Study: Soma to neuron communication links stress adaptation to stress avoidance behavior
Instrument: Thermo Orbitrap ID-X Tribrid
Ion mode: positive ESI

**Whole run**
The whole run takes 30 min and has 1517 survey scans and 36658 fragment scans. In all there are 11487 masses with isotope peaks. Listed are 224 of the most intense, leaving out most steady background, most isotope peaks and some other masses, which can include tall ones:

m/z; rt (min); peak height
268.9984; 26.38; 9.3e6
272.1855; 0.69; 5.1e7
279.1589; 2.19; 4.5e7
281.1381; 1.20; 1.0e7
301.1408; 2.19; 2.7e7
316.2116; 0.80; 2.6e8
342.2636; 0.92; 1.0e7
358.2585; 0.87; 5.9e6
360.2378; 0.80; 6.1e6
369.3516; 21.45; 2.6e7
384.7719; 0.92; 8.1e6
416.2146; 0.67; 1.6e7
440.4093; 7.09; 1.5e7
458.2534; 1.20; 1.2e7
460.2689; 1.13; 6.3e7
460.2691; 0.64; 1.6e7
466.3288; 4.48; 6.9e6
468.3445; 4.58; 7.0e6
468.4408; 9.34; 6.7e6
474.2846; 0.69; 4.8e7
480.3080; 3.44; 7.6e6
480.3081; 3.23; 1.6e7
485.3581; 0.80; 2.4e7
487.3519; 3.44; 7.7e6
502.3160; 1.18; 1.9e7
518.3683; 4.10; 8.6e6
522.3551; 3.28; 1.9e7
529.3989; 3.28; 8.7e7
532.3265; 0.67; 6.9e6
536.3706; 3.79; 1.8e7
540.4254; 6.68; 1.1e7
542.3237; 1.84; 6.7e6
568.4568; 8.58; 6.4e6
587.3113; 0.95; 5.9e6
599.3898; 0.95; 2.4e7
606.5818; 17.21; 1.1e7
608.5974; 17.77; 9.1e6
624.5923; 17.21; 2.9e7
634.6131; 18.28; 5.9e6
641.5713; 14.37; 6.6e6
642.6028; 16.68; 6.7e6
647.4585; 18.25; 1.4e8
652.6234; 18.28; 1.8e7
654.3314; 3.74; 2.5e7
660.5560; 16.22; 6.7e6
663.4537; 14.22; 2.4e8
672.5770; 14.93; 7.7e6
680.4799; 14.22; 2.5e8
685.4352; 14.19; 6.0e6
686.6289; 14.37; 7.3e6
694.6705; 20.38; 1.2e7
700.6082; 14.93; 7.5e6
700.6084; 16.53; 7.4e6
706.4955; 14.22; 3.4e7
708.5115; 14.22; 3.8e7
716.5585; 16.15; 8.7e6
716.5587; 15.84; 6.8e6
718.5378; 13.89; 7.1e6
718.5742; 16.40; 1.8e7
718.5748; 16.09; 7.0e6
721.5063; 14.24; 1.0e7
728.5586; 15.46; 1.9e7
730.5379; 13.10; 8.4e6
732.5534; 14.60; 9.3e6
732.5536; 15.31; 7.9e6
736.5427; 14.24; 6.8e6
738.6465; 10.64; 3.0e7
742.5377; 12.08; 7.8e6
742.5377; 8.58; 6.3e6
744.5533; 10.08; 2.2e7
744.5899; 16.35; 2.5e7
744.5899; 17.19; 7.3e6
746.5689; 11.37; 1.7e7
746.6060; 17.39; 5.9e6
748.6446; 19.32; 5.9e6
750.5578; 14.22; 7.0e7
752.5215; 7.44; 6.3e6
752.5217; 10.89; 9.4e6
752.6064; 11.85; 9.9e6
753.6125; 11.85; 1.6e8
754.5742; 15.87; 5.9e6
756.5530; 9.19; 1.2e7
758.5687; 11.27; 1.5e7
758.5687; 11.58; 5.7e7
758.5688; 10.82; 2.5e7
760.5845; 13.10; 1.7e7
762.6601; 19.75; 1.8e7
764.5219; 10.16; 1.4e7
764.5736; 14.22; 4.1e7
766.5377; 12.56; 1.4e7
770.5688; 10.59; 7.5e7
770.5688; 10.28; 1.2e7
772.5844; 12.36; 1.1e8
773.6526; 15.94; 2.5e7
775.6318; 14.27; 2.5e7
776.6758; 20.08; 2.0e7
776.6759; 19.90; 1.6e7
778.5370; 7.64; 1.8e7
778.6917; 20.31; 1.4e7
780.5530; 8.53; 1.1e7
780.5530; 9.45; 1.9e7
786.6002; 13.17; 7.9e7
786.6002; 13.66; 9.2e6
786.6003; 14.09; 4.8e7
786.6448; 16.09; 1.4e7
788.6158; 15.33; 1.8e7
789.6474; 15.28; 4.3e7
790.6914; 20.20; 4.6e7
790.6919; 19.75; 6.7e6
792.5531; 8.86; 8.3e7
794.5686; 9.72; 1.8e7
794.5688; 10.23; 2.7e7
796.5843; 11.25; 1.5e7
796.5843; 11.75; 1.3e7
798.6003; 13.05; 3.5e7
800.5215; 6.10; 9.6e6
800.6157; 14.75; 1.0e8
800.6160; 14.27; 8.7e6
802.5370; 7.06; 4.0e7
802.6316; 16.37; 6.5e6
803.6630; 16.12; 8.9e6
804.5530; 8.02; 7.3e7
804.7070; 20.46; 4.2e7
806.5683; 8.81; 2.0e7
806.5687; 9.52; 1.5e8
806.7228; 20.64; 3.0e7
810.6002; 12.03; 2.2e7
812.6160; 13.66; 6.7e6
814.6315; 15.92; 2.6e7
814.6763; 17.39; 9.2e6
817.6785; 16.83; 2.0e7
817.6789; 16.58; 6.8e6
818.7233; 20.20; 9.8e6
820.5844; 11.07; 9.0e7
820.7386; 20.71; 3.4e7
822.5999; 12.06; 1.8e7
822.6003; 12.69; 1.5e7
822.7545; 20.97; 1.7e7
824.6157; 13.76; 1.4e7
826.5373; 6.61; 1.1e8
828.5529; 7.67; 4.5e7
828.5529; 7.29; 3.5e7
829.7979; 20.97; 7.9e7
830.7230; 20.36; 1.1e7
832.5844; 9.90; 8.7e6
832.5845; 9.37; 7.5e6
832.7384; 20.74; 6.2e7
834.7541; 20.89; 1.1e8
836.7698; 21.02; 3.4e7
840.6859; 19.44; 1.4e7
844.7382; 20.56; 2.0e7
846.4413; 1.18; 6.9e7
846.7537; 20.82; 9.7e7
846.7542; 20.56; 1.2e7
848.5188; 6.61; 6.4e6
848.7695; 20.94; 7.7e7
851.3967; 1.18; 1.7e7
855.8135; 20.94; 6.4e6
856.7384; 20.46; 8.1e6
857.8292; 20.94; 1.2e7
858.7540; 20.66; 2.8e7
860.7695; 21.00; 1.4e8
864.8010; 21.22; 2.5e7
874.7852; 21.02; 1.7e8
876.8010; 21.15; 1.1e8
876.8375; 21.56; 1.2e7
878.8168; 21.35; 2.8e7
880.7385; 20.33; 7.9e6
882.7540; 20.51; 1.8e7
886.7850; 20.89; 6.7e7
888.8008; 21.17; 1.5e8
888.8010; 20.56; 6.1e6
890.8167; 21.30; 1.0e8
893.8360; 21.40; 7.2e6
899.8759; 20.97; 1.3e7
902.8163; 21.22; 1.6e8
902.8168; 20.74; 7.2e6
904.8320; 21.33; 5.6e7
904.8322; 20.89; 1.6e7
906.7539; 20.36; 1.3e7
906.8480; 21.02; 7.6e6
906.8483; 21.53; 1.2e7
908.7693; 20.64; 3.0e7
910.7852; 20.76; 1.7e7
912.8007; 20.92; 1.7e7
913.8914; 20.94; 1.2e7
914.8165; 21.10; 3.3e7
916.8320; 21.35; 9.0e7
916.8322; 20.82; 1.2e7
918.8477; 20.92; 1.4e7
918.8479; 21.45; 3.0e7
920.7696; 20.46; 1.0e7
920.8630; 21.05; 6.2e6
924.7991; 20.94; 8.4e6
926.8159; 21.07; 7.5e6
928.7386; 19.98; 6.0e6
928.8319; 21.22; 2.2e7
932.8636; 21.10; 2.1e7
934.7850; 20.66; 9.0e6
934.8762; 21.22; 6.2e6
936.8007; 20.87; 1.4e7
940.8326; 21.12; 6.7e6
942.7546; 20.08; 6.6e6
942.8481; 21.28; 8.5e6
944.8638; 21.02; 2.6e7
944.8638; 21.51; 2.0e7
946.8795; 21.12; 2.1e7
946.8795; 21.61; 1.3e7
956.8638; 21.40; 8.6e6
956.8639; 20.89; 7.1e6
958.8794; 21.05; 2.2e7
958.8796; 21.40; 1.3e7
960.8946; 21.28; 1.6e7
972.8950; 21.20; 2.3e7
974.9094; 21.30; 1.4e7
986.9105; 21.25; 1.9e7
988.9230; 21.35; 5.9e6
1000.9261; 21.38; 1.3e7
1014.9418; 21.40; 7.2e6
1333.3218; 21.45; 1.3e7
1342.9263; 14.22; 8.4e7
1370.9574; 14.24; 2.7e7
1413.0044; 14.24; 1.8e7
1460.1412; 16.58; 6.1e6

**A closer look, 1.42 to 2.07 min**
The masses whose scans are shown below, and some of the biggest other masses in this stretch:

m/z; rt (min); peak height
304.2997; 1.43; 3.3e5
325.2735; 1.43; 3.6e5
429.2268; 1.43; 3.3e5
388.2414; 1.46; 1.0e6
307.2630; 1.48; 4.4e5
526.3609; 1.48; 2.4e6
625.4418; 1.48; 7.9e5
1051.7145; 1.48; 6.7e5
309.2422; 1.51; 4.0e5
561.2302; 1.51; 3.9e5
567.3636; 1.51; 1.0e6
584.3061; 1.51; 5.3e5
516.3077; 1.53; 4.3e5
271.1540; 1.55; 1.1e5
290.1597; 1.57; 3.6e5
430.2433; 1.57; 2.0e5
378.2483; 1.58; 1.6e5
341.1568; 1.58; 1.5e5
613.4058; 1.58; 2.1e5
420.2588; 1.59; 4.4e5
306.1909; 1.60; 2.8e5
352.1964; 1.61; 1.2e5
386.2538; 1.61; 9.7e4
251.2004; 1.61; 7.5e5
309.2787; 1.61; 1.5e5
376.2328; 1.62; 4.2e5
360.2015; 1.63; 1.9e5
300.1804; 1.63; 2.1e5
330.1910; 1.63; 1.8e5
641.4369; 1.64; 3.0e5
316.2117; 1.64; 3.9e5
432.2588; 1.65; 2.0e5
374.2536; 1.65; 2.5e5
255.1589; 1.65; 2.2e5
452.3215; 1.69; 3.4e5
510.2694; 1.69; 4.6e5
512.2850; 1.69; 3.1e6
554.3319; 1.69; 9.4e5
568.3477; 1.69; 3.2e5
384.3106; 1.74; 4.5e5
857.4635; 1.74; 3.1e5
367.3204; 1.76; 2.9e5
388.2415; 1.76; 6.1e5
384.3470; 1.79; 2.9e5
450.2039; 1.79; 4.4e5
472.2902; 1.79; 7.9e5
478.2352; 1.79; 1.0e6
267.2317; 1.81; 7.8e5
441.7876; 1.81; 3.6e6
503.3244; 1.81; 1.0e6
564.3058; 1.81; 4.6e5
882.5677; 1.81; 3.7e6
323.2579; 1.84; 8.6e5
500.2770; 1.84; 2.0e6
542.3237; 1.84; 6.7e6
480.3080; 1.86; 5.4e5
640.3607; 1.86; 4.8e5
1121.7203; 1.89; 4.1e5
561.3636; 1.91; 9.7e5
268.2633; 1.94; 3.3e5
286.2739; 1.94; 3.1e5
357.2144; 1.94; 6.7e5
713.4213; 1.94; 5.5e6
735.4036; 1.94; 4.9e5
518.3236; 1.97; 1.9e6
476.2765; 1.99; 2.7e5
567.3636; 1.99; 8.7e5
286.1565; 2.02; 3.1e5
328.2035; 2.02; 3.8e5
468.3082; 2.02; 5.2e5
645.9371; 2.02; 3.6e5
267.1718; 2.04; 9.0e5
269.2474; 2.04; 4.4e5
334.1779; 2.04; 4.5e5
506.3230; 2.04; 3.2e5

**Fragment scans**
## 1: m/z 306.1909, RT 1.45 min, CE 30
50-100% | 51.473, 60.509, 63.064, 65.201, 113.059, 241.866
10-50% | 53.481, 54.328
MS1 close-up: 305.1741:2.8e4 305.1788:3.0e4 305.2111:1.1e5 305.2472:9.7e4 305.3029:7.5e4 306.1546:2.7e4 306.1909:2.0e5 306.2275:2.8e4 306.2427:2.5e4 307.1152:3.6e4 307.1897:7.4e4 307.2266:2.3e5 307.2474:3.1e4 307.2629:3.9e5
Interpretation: Ion formula probably C14H28NO6+. Some main peaks are unassigned, so the spectrum may be mixed.

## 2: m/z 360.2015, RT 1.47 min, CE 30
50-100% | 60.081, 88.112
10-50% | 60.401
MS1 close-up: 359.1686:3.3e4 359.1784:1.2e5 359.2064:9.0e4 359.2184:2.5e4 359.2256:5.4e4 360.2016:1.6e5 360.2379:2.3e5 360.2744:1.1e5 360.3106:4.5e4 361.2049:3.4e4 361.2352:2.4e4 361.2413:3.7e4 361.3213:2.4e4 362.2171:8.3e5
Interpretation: Ion formula probably C17H30NO7+. This scan alone may not settle the call. The spectrum may be mixed.
Annotated peaks: m/z 60.081 C3H10N+ | m/z 88.112 C5H14N+

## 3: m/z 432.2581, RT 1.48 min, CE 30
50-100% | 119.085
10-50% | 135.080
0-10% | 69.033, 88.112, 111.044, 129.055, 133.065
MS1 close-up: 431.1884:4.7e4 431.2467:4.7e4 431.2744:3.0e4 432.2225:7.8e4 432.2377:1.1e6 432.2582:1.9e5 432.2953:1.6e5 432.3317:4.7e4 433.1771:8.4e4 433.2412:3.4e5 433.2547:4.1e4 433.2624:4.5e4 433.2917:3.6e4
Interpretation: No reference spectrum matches. No confident formula. Small ions: 135.080 C9H11O+, 129.055 C6H9O3+, 119.085 C9H11+, 88.112 C5H14N+. The spectrum may be mixed.

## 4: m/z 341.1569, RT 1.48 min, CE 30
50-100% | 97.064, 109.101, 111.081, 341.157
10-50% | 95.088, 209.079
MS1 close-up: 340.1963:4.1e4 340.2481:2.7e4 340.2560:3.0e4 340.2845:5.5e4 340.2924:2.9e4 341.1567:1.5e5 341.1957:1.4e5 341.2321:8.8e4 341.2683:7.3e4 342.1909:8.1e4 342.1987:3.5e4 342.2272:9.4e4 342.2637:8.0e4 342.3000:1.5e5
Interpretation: The ion is C15H26NaO7+. This ion alone may not settle the call.
Annotated peaks: m/z 97.064 C6H9O+ | m/z 109.101 C8H13+ | m/z 111.081 C7H11O+ | m/z 209.079 C9H14NaO4+ loss of C6H12O3 | m/z 341.157 C15H26NaO7+ precursor

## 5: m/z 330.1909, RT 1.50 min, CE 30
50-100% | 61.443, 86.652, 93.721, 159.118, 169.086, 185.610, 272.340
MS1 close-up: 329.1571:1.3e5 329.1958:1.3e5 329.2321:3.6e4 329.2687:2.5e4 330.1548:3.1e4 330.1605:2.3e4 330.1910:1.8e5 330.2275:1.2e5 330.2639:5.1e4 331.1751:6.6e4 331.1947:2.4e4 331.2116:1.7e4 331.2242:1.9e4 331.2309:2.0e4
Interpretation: Ion formula probably C16H28NO6+. Some main peaks are unassigned, so the spectrum may be mixed. The spectrum may be mixed.

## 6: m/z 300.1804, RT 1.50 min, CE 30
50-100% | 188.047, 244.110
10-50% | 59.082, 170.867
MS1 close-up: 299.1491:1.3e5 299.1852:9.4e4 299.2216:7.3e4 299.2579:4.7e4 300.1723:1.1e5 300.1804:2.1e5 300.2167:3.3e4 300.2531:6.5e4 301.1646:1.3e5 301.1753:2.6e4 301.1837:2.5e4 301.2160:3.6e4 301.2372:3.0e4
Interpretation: Ion formula probably C15H26NO5+. This scan alone may not settle the call. Some main peaks are unassigned, so the spectrum may be mixed. The spectrum may be mixed.

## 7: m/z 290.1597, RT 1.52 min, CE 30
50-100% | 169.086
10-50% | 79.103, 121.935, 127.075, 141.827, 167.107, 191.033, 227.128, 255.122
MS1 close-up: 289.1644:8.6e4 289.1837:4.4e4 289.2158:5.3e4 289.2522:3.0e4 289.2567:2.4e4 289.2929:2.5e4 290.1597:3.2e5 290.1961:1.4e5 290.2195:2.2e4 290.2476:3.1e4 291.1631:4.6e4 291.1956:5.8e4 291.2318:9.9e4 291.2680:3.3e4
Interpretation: C13H24NO6+; most likely C13H20O6 as [M+NH4]+. No structure assigned.
Annotated peaks: m/z 127.075 C7H11O2+ loss of C6H13NO4 | m/z 167.107 C10H15O2+ loss of C3H9NO4 | m/z 169.086 C9H13O3+ loss of C4H11NO3 | m/z 227.128 C12H19O4+ loss of CH5NO2 | m/z 255.122 C13H19O5+ loss of H2O + NH3

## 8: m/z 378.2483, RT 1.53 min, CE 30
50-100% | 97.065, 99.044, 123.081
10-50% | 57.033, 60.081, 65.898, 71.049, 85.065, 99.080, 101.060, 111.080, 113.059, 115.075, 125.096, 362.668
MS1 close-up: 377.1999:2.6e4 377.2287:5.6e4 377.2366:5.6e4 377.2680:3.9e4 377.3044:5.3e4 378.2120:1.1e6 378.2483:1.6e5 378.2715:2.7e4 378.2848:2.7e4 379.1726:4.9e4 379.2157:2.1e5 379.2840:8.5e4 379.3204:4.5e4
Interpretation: The ion is C18H36NO7+.
Annotated peaks: m/z 57.033 C3H5O+ | m/z 71.049 C4H7O+ | m/z 85.065 C5H9O+ | m/z 97.065 C6H9O+ | m/z 99.044 C5H7O2+ | m/z 99.080 C6H11O+ | m/z 101.060 C5H9O2+ | m/z 111.080 C7H11O+ | m/z 113.059 C6H9O2+ | m/z 115.075 C6H11O2+ | m/z 123.081 C8H11O+ | m/z 125.096 C8H13O+

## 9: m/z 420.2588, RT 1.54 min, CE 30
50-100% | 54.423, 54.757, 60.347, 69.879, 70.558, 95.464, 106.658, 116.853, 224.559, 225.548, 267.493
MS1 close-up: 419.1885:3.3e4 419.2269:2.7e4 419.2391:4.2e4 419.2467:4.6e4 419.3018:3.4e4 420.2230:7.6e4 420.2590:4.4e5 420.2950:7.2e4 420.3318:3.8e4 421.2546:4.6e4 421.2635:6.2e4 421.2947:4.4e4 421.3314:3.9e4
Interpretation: The ion is C20H38NO8+. This scan alone may not settle the call. Some main peaks are unassigned, so the spectrum may be mixed.

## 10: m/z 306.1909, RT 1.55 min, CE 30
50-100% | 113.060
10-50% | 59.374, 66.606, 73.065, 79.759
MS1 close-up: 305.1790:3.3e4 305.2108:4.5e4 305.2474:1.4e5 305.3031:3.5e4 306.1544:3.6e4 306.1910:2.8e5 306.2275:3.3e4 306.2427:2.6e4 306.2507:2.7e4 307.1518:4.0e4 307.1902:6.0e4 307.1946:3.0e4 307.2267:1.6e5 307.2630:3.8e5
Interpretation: Ion formula probably C14H28NO6+. This scan alone may not settle the call.
Annotated peaks: m/z 73.065 C4H9O+ | m/z 113.060 C6H9O2+ loss of C8H19NO4

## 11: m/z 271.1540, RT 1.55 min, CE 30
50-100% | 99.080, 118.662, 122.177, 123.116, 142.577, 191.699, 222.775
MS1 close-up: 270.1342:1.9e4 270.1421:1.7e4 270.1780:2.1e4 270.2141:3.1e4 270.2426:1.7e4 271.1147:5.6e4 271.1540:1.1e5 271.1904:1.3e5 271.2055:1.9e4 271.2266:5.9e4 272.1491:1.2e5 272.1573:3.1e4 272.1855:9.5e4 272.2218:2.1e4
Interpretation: Ion formula probably C14H23O5+. This scan alone may not settle the call. Some main peaks are unassigned, so the spectrum may be mixed. The spectrum may be mixed.

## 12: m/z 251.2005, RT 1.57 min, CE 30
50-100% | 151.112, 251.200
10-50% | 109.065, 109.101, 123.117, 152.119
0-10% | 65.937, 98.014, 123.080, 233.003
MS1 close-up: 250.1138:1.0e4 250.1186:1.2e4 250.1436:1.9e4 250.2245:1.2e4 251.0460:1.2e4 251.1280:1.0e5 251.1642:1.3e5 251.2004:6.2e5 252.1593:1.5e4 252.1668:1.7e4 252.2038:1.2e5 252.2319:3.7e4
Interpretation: The ion is C16H27O2+.
Annotated peaks: m/z 109.065 C7H9O+ loss of C9H18O | m/z 109.101 C8H13+ loss of C8H14O2 | m/z 123.080 C8H11O+ loss of C8H16O | m/z 123.117 C9H15+ loss of C7H12O2 | m/z 151.112 C10H15O+ loss of C6H12O | m/z 251.200 C16H27O2+ precursor

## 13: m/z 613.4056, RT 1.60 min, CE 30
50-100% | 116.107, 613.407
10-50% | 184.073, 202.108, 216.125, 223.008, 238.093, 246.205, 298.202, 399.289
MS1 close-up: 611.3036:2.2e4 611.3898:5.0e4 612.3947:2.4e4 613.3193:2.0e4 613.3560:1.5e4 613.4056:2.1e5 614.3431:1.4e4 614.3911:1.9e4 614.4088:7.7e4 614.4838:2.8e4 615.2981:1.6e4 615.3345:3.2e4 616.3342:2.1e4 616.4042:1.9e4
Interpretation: C32H57N2O9+; most likely C32H56N2O9 as [M+H]+. No structure assigned. This scan alone may not settle the call.
Annotated peaks: m/z 116.107 C6H14NO+ | m/z 202.108 C9H16NO4+ | m/z 216.125 C13H16N2O+• | m/z 223.008 C6H7O9+ | m/z 238.093 C8H16NO7+ | m/z 298.202 C16H28NO4+ | m/z 613.407 C32H57N2O9+ precursor

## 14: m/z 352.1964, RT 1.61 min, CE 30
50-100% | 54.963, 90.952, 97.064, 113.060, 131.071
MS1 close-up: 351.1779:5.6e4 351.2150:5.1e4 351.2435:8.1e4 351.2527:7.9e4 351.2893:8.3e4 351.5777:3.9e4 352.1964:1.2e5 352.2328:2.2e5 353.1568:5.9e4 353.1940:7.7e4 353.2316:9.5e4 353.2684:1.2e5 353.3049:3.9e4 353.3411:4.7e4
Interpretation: The ion is C15H30NO8+. This ion alone may not settle the call.
Annotated peaks: m/z 97.064 C6H9O+ | m/z 113.060 C6H9O2+ | m/z 131.071 C6H11O3+

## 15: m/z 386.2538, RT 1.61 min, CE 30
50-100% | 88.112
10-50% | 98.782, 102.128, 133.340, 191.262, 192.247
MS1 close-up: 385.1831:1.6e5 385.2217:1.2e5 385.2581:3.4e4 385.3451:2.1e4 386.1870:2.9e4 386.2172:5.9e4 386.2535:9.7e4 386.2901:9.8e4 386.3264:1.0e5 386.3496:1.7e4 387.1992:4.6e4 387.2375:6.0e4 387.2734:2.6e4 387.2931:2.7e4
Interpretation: Ion formula probably C20H36NO6+. This scan alone may not settle the call. The spectrum may be mixed.
Annotated peaks: m/z 88.112 C5H14N+ | m/z 102.128 C6H16N+

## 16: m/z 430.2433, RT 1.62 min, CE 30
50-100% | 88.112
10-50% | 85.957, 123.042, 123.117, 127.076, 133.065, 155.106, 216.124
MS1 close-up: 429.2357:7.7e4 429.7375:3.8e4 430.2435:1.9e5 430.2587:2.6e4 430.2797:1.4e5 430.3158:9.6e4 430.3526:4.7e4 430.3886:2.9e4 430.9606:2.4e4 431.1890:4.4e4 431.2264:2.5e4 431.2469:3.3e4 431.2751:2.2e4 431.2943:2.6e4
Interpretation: Ion formula probably C21H36NO8+. This scan alone may not settle the call. The spectrum may be mixed.
Annotated peaks: m/z 123.117 C9H15+ | m/z 127.076 C7H11O2+ | m/z 133.065 C9H9O+ | m/z 155.106 C9H15O2+

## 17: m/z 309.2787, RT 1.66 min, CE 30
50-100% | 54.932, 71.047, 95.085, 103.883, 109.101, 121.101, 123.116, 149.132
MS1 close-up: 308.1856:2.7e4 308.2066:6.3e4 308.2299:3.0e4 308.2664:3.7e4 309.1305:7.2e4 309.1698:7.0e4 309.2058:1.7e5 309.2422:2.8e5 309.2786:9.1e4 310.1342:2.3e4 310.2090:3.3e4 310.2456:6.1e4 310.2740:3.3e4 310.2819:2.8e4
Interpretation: The ion is C20H37O2+.
Annotated peaks: m/z 95.085 C7H11+ | m/z 109.101 C8H13+ | m/z 121.101 C9H13+ loss of C11H24O2 | m/z 123.116 C9H15+ loss of C11H22O2 | m/z 149.132 C11H17+ loss of C9H20O2

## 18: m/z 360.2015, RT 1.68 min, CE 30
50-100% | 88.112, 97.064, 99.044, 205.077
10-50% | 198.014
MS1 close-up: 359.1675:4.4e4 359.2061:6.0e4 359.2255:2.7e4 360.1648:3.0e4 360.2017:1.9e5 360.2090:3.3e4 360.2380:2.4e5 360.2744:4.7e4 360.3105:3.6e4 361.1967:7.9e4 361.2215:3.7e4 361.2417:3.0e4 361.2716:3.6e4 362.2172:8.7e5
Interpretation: Ion formula probably C17H30NO7+. This scan alone may not settle the call. The spectrum may be mixed.
Annotated peaks: m/z 88.112 C5H14N+ | m/z 97.064 C6H9O+ | m/z 99.044 C5H7O2+

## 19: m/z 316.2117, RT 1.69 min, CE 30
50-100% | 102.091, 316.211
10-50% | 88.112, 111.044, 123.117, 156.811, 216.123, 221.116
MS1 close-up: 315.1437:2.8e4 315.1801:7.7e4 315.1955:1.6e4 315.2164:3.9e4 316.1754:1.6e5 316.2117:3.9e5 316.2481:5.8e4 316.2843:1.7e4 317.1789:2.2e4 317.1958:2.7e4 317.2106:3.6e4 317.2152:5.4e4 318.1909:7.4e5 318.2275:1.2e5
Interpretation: Tentatively COC(=O)CCC(=O)OCCN1C(C)(C)CC(O)CC1(C)C (C16H29NO5, [M+H]+).
Annotated peaks: m/z 88.112 C5H14N+ | m/z 102.091 C5H12NO+ | m/z 111.044 C6H7O2+ | m/z 123.117 C9H15+ loss of C7H15NO5 | m/z 216.123 C10H18NO4+ loss of C6H12O | m/z 221.116 C13H17O3+ | m/z 316.211 C16H30NO5+ precursor
Possible structures for C16H29NO5 [M+H]+ (probability): 0.53 COC(=O)CCC(=O)OCCN1C(C)(C)CC(O)CC1(C)C | 0.05 C=C(CC(=O)OC)OOCCN1C(C)(C)CC(O)CC1(C)C | 0.42 something else

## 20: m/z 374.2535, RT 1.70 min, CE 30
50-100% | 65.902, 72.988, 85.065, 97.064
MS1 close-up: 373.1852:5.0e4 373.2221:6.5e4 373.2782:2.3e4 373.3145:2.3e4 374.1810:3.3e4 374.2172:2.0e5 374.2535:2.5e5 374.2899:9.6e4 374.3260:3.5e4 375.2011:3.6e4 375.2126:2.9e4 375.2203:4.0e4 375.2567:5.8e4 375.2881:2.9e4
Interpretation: Ion formula probably C19H36NO6+. The spectrum may be mixed.
Annotated peaks: m/z 85.065 C5H9O+ | m/z 97.064 C6H9O+

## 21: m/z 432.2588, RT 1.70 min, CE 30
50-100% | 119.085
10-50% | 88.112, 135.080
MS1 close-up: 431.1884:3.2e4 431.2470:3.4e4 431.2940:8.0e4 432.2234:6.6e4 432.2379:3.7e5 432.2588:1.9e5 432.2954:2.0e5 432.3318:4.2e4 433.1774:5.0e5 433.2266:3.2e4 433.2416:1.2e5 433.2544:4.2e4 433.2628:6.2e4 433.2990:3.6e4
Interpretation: Ion formula probably C21H38NO8+. This spectrum alone may not be enough to confirm it. The spectrum may be mixed.
Annotated peaks: m/z 119.085 C9H11+ | m/z 135.080 C9H11O+

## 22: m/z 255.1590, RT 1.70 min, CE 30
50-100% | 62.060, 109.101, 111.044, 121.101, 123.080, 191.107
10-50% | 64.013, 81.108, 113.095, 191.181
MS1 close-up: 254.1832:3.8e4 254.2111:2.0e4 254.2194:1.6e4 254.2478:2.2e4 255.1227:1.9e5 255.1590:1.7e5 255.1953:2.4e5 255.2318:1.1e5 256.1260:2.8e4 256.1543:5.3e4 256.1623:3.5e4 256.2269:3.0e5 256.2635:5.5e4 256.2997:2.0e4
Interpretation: Ion formula probably C14H23O4+. The spectrum may be mixed.
Annotated peaks: m/z 109.101 C8H13+ loss of C6H10O4 | m/z 111.044 C6H7O2+ loss of C8H16O2 | m/z 113.095 C7H13O+ loss of C7H10O3 | m/z 121.101 C9H13+ loss of C5H10O4 | m/z 123.080 C8H11O+ loss of C6H12O3
Possible structures for C14H22O4 [M+H]+ (probability): 0.10 [(2S)-5-oxo-2H-pyran-2-yl]methyl octanoate, CCCCCCCC(=O)OCC1C=CC(=O)CO1 | 0.90 something else

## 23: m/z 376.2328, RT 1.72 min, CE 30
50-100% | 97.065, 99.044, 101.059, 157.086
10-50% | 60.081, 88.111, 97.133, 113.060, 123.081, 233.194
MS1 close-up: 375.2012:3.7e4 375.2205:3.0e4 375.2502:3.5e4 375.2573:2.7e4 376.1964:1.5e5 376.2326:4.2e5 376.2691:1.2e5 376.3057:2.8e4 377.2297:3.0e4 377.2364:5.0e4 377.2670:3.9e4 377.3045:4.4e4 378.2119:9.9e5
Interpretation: Ion formula probably C18H34NO7+. This scan alone may not settle the call.
Annotated peaks: m/z 60.081 C3H10N+ | m/z 88.111 C5H14N+ | m/z 97.065 C6H9O+ | m/z 99.044 C5H7O2+ | m/z 101.059 C5H9O2+ | m/z 113.060 C6H9O2+ | m/z 123.081 C8H11O+ | m/z 157.086 C8H13O3+

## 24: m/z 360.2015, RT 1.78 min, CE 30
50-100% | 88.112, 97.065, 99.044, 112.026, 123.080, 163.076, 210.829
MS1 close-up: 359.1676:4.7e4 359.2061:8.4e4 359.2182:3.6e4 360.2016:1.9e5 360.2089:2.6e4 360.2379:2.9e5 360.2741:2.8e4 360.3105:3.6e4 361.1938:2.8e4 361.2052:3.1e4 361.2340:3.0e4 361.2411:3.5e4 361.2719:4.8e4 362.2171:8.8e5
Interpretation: Ion formula probably C17H30NO7+. This scan alone may not settle the call. The spectrum may be mixed.
Annotated peaks: m/z 88.112 C5H14N+ | m/z 97.065 C6H9O+ | m/z 99.044 C5H7O2+ | m/z 123.080 C8H11O+ | m/z 163.076 C10H11O2+

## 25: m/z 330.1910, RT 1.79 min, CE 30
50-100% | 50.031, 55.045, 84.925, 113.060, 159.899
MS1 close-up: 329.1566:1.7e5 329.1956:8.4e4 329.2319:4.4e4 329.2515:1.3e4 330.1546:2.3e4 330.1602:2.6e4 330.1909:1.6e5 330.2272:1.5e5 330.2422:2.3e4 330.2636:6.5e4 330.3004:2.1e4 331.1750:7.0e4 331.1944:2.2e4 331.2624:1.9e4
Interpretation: Ion formula probably C16H28NO6+. This scan alone may not settle the call. Some main peaks are unassigned, so the spectrum may be mixed. The spectrum may be mixed.

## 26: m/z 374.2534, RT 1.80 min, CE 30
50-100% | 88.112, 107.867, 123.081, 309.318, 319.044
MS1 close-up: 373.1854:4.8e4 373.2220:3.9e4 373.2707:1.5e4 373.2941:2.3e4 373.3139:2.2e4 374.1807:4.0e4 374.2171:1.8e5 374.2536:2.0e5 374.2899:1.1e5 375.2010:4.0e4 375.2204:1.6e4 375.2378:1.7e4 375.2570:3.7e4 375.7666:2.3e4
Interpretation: Ion formula probably C19H36NO6+. Some main peaks are unassigned, so the spectrum may be mixed. The spectrum may be mixed.

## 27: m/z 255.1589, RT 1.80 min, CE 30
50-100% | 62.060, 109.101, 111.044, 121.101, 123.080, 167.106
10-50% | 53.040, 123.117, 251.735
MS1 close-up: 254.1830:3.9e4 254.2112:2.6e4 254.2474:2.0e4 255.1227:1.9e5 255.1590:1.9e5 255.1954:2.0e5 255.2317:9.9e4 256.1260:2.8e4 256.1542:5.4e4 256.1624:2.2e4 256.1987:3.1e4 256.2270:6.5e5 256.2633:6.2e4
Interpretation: Ion formula probably C14H23O4+. The spectrum may be mixed.
Annotated peaks: m/z 109.101 C8H13+ loss of C6H10O4 | m/z 111.044 C6H7O2+ loss of C8H16O2 | m/z 121.101 C9H13+ loss of C5H10O4 | m/z 123.080 C8H11O+ loss of C6H12O3 | m/z 123.117 C9H15+ loss of C5H8O4 | m/z 167.106 C10H15O2+ loss of C4H8O2

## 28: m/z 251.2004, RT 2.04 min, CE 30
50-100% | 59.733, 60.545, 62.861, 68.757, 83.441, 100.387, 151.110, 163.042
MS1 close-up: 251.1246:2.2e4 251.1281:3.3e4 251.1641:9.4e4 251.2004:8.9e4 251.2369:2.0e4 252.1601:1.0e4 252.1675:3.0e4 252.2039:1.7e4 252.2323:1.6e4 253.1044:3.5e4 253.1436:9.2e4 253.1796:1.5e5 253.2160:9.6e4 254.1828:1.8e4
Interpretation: The ion is C16H27O2+. This scan alone may not settle the call. Some main peaks are unassigned, so the spectrum may be mixed. The spectrum may be mixed.

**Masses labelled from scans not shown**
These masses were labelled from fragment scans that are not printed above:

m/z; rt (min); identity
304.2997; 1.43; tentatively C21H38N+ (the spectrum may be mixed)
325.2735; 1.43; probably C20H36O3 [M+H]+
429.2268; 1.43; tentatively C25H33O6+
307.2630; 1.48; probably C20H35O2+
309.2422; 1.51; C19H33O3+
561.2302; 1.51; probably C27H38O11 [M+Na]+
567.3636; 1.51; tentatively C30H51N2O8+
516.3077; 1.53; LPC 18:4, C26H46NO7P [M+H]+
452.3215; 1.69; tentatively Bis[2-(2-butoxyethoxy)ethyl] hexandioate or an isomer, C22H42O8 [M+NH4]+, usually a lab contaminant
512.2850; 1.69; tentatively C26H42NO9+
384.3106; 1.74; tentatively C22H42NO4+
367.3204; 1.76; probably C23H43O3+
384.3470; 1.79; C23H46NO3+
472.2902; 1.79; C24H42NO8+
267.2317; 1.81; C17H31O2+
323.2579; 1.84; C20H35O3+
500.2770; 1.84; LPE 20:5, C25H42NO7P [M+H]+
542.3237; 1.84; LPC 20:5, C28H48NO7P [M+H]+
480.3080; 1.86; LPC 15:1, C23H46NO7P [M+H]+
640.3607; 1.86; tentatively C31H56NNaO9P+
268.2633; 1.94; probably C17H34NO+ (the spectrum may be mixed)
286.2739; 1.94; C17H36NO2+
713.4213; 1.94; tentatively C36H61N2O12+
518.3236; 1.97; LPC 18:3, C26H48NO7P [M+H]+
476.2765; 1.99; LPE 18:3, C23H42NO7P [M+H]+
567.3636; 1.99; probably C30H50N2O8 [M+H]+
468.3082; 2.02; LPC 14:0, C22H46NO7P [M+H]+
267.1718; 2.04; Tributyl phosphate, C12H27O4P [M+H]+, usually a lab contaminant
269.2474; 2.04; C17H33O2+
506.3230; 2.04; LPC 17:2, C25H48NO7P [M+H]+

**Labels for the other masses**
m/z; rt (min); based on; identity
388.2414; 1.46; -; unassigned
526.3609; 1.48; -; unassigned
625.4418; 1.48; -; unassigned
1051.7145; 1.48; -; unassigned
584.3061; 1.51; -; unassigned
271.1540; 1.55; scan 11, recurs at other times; tentatively C14H23O5+ (the spectrum may be mixed) (perhaps background, or a peak's tail)
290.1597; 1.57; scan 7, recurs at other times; probably C13H20O6 [M+NH4]+ (perhaps background, or a peak's tail)
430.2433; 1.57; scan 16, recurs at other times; tentatively C21H36NO8+ (the spectrum may be mixed) (perhaps background, or a peak's tail)
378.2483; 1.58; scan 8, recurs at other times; C18H36NO7+ (perhaps background, or a peak's tail)
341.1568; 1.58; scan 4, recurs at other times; probably C15H26NaO7+ (perhaps background, or a peak's tail)
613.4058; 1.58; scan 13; probably C32H56N2O9 [M+H]+
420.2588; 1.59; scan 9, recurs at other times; probably C20H38NO8+ (the spectrum may be mixed) (perhaps background, or a peak's tail)
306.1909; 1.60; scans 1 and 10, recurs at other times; tentatively C14H28NO6+ (the spectrum may be mixed) (perhaps background, or a peak's tail)
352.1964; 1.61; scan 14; probably C15H30NO8+
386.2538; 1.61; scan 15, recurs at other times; tentatively C20H36NO6+ (the spectrum may be mixed) (perhaps background, or a peak's tail)
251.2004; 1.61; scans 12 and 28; C16H27O2+
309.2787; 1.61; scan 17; C20H37O2+
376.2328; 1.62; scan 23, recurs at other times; tentatively C18H34NO7+ (perhaps background, or a peak's tail)
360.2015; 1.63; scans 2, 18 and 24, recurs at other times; tentatively C17H30NO7+ (the spectrum may be mixed) (perhaps background, or a peak's tail)
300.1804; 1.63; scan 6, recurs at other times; tentatively C15H26NO5+ (the spectrum may be mixed) (perhaps background, or a peak's tail)
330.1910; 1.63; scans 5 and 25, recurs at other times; tentatively C16H28NO6+ (the spectrum may be mixed) (perhaps background, or a peak's tail)
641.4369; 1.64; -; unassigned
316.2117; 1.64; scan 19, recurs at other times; tentatively COC(=O)CCC(=O)OCCN1C(C)(C)CC(O)CC1(C)C, C16H29NO5 [M+H]+, usually a lab contaminant (perhaps background, or a peak's tail)
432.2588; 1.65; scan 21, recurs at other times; tentatively C21H38NO8+ (the spectrum may be mixed) (perhaps background, or a peak's tail)
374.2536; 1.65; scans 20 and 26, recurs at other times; tentatively C19H36NO6+ (the spectrum may be mixed) (perhaps background, or a peak's tail)
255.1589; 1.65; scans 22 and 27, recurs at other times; tentatively C14H23O4+ (the spectrum may be mixed) (perhaps background, or a peak's tail)
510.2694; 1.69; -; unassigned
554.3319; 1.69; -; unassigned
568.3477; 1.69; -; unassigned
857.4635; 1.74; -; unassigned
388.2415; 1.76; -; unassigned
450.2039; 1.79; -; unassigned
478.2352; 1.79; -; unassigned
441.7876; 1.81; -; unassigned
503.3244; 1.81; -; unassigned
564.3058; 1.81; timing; probably [M+Na]+ of the molecule that gives 542.3237 (LPC 20:5)
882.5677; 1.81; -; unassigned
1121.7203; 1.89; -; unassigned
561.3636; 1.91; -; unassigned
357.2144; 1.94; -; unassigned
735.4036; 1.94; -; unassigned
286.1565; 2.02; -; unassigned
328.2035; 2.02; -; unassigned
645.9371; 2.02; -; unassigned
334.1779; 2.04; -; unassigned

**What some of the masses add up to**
- At 1.84 min, 2 masses probably come from one molecule, LPC 20:5 (C28H48NO7P): 542.3237 [M+H]+ and 564.3058 [M+Na]+.